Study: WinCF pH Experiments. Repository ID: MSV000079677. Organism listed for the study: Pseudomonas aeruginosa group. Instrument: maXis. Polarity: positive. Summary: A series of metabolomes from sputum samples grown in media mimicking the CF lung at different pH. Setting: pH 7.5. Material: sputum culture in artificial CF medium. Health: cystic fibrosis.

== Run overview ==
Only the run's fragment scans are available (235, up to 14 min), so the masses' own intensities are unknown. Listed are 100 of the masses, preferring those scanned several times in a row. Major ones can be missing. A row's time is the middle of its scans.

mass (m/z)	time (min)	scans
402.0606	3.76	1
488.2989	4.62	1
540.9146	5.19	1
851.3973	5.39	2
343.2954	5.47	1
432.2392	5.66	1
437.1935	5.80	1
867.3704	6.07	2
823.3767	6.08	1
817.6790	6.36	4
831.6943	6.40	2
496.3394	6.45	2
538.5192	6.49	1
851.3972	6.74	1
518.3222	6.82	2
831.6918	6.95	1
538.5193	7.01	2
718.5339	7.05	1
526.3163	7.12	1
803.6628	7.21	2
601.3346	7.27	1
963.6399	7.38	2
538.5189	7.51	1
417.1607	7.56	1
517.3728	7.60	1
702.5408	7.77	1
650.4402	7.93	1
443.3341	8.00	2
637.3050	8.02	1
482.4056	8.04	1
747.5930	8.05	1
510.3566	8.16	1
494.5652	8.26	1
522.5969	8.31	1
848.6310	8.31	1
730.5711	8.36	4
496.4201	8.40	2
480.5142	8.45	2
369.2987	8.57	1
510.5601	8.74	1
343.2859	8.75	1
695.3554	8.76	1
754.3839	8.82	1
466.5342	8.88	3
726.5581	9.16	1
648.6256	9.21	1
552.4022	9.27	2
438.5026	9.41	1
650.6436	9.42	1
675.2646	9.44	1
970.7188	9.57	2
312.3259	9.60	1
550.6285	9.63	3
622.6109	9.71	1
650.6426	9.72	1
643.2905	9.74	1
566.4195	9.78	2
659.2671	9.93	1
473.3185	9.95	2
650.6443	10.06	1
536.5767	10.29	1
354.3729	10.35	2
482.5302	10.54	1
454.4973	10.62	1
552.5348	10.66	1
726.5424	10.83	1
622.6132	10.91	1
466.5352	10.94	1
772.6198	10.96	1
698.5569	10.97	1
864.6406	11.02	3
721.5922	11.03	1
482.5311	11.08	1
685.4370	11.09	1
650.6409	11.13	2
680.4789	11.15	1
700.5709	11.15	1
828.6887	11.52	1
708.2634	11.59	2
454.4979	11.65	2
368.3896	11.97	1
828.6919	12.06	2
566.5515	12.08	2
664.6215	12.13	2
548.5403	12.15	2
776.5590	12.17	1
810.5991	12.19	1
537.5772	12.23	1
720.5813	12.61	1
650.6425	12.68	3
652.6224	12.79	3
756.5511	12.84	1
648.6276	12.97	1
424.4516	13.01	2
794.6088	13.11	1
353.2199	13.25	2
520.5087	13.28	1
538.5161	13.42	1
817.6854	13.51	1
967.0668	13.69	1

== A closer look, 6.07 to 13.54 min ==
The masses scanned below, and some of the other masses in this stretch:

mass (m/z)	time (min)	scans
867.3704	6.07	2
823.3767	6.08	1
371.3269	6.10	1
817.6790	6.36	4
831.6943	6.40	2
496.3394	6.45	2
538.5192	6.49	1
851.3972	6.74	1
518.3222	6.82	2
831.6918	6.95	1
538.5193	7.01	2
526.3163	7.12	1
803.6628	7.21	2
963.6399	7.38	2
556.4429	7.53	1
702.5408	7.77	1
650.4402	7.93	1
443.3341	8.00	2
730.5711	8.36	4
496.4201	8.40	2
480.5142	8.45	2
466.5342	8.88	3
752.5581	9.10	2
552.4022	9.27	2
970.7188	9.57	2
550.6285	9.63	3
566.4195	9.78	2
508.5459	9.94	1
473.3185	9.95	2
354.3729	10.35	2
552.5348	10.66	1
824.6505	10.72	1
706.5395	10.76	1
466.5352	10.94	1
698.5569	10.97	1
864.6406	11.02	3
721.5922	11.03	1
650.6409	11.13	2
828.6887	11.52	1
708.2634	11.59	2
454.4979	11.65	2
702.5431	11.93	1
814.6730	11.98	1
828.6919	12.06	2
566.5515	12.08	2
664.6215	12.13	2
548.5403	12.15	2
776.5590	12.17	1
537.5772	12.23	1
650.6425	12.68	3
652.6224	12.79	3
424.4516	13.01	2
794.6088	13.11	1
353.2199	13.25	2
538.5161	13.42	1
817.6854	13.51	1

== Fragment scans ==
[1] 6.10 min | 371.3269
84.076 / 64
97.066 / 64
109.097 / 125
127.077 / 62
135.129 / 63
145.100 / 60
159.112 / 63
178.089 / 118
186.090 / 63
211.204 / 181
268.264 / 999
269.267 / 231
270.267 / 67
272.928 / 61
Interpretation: Composition C21H43N2O3+; not identified further.
Fragment ions:
  159.112 = C7H15N2O2+
  268.264 = C17H34NO+

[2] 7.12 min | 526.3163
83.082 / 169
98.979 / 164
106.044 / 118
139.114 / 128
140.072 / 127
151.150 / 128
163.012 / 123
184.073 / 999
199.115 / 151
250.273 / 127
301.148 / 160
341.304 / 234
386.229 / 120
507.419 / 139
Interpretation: Best ion formula, uncertain: C24H49NO9P+. A better scan would help confirm this.

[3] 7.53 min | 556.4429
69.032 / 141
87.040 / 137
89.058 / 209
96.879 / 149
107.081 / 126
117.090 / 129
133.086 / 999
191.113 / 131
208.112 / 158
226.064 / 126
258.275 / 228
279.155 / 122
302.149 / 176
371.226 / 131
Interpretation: Ion C28H62NO9+, likely [M+NH4]+ of C28H58O9; structure open.

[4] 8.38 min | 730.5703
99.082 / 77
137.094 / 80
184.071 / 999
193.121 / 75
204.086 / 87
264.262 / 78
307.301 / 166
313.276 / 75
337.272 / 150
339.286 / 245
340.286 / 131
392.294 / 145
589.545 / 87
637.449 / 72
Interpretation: Best ion formula, uncertain: C41H81NO7P+. A better scan would help confirm this.

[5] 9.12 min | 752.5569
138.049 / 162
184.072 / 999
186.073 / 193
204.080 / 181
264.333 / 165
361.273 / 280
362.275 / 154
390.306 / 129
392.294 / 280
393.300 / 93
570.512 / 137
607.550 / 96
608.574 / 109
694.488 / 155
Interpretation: Best ion formula, uncertain: C43H79NO7P+.
Fragment ions:
  204.080 = C15H10N+
  361.273 = C23H37O3+
  608.574 = C42H74NO+
  694.488 = C40H71O7P+•

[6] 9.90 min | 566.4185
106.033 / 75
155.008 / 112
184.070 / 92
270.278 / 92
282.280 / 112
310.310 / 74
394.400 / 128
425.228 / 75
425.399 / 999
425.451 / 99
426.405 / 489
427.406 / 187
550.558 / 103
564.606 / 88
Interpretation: Composition C29H61NO7P+; not identified further. Class: Glycerophospholipids.
Fragment ions:
  270.278 = C17H36NO+
  282.280 = C18H36NO+
  310.310 = C20H40NO+
  425.399 = C27H53O3+

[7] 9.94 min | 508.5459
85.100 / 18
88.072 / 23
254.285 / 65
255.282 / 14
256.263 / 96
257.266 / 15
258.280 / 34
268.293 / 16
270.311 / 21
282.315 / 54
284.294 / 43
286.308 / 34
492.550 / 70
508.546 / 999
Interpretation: Best ion formula, uncertain: C34H70NO+.

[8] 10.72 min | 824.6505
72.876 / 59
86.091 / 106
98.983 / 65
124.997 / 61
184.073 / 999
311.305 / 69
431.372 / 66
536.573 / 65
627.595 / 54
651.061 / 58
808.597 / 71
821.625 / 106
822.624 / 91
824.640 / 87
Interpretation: Level 3: PC O-40:4 | C48H90NO7P | [M+H]+. Only the total of carbons and double bonds is known.
Fragment ions:
  98.983 = H4O4P+
  536.573 = C36H74NO+

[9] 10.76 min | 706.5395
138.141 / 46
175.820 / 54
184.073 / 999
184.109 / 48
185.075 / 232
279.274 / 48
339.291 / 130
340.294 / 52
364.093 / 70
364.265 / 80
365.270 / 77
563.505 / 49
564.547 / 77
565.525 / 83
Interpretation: Composition C38H77NO8P+; not identified further.
Fragment ions:
  184.109 = C6H19NO3P+
  339.291 = C21H39O3+
  364.265 = C25H34NO+
  365.270 = C22H37O4+
  563.505 = C36H67O4+

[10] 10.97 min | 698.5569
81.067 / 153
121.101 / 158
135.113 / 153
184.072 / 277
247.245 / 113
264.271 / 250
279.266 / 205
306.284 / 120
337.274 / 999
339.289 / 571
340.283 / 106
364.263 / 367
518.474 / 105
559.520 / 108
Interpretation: Composition C40H76NO8+; not identified further.
Fragment ions:
  121.101 = C9H13+
  337.274 = C21H37O3+
  339.289 = C21H39O3+
  340.283 = C20H38NO3+
  364.263 = C25H34NO+

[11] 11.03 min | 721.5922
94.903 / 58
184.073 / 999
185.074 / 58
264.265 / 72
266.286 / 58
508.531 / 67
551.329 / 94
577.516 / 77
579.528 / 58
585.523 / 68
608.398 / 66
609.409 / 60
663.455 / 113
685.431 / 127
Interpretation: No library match. Formula: undetermined.

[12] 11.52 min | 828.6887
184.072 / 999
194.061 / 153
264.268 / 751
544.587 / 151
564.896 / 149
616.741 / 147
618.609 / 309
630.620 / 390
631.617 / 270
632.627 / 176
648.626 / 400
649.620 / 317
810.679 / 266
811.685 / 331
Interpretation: Lipid: PC O-40:2 (C48H94NO7P, [M+H]+). Only the total of carbons and double bonds is known.
Fragment ions:
  264.268 = C18H34N+
  630.620 = C42H80NO2+
  648.626 = C42H82NO3+

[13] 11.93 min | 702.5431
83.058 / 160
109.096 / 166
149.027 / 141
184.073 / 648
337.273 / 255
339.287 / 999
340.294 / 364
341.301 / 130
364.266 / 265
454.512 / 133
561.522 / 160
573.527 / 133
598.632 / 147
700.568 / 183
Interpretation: Best ion formula, uncertain: C39H77NO7P+. Class: Glycerophospholipids.
Fragment ions:
  337.273 = C21H37O3+
  339.287 = C21H39O3+
  561.522 = C37H69O3+

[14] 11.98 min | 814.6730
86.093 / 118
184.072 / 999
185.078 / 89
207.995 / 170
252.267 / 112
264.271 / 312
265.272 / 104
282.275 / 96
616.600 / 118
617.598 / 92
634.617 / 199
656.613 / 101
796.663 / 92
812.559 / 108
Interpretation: Formula only (level 4): ion C47H93NO7P+; adduct uncertain.
Fragment ions:
  252.267 = C17H34N+
  616.600 = C41H78NO2+
  656.613 = C40H83NO3P+

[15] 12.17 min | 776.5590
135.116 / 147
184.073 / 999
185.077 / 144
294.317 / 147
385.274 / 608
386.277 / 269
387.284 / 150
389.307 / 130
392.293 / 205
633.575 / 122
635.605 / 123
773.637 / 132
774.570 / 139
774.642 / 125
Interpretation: Composition C45H79NO7P+; not identified further.
Fragment ions:
  135.116 = C10H15+
  294.317 = C20H40N+
  385.274 = C25H37O3+

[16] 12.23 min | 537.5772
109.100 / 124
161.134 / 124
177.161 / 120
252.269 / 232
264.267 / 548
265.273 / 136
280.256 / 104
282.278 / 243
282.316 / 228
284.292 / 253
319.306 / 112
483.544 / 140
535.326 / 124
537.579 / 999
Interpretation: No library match. Formula: undetermined. Losses from the precursor: 3 H2O to 483.544.

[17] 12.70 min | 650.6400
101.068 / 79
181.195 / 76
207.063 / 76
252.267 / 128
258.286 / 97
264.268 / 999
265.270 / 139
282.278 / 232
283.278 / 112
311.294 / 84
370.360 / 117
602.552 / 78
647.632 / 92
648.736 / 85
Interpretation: Ion C42H84NO3+, likely [M+H]+ of C42H83NO3; structure open. A better scan would help confirm this.
Fragment ions:
  181.195 = C13H25+
  252.267 = C17H34N+
  264.268 = C18H34N+
  282.278 = C18H36NO+
  311.294 = C20H39O2+

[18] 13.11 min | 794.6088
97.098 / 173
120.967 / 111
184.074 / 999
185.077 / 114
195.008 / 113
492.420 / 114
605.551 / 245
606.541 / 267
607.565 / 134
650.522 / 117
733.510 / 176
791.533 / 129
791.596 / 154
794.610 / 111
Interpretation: Probably PC O-38:5, C46H84NO7P, as [M+H]+. A better scan would help confirm this.
Fragment ions:
  492.420 = C27H59NO4P+
  605.551 = C39H73O4+
  606.541 = C38H72NO4+
  607.565 = C39H75O4+
  794.610 = C46H85NO7P+ precursor

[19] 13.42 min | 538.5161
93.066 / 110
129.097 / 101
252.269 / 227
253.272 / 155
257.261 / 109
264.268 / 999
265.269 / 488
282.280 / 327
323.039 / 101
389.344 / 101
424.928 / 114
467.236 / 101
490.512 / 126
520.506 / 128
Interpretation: A weak lead: Cer 34:1;O2, C34H67NO3, [M+H]+.
Fragment ions:
  252.269 = C17H34N+
  264.268 = C18H34N+
  282.280 = C18H36NO+
  520.506 = C34H66NO2+ (loss of H2O)

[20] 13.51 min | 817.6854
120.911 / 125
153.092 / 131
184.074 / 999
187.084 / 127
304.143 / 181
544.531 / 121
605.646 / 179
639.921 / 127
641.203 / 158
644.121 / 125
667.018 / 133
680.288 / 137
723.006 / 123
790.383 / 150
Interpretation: Best ion formula, uncertain: C46H94N2O7P+. A better scan would help confirm this.

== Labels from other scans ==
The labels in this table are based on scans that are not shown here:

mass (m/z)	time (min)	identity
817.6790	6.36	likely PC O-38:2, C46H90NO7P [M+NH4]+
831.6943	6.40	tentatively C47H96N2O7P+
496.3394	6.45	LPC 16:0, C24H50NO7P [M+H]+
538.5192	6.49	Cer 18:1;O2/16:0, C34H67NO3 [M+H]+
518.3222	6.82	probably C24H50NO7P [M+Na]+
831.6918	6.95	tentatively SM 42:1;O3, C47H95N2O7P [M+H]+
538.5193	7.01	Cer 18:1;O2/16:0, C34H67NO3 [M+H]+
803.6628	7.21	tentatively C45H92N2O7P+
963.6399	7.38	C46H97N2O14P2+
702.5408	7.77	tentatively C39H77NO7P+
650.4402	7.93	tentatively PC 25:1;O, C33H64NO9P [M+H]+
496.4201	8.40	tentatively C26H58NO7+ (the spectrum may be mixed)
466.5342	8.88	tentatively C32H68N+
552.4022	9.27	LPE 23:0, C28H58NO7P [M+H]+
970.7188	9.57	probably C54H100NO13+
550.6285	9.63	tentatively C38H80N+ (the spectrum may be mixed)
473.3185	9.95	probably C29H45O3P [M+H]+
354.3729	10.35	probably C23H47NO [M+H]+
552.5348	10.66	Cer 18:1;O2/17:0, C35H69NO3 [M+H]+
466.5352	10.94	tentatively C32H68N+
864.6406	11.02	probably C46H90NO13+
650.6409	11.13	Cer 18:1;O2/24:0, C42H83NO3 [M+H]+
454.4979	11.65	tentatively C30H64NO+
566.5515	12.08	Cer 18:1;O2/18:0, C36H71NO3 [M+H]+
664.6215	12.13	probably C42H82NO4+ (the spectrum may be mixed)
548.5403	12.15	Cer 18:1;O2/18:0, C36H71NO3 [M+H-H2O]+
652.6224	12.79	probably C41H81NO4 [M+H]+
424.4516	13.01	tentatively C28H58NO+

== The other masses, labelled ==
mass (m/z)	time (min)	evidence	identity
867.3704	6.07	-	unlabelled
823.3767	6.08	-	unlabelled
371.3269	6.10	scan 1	C21H43N2O3+
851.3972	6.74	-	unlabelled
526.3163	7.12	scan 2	tentatively C24H49NO9P+
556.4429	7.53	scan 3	probably C28H58O9 [M+NH4]+
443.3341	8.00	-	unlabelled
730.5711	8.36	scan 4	tentatively C41H81NO7P+
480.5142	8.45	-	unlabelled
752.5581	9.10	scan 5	tentatively C43H79NO7P+
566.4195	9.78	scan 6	C29H61NO7P+
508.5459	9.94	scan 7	tentatively C34H70NO+
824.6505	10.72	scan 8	PC O-40:4, C48H90NO7P [M+H]+
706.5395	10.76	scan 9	C38H77NO8P+
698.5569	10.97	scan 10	C40H76NO8+
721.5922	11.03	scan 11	unlabelled
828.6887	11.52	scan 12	PC O-40:2, C48H94NO7P [M+H]+
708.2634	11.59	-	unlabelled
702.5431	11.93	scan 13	tentatively C39H77NO7P+
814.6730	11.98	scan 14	C47H93NO7P+
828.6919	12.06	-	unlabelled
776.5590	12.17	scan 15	C45H79NO7P+
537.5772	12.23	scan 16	unlabelled
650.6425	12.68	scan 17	probably C42H83NO3 [M+H]+
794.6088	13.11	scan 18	likely PC O-38:5, C46H84NO7P [M+H]+
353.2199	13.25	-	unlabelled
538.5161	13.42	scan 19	tentatively Cer 34:1;O2, C34H67NO3 [M+H]+
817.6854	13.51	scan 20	tentatively C46H94N2O7P+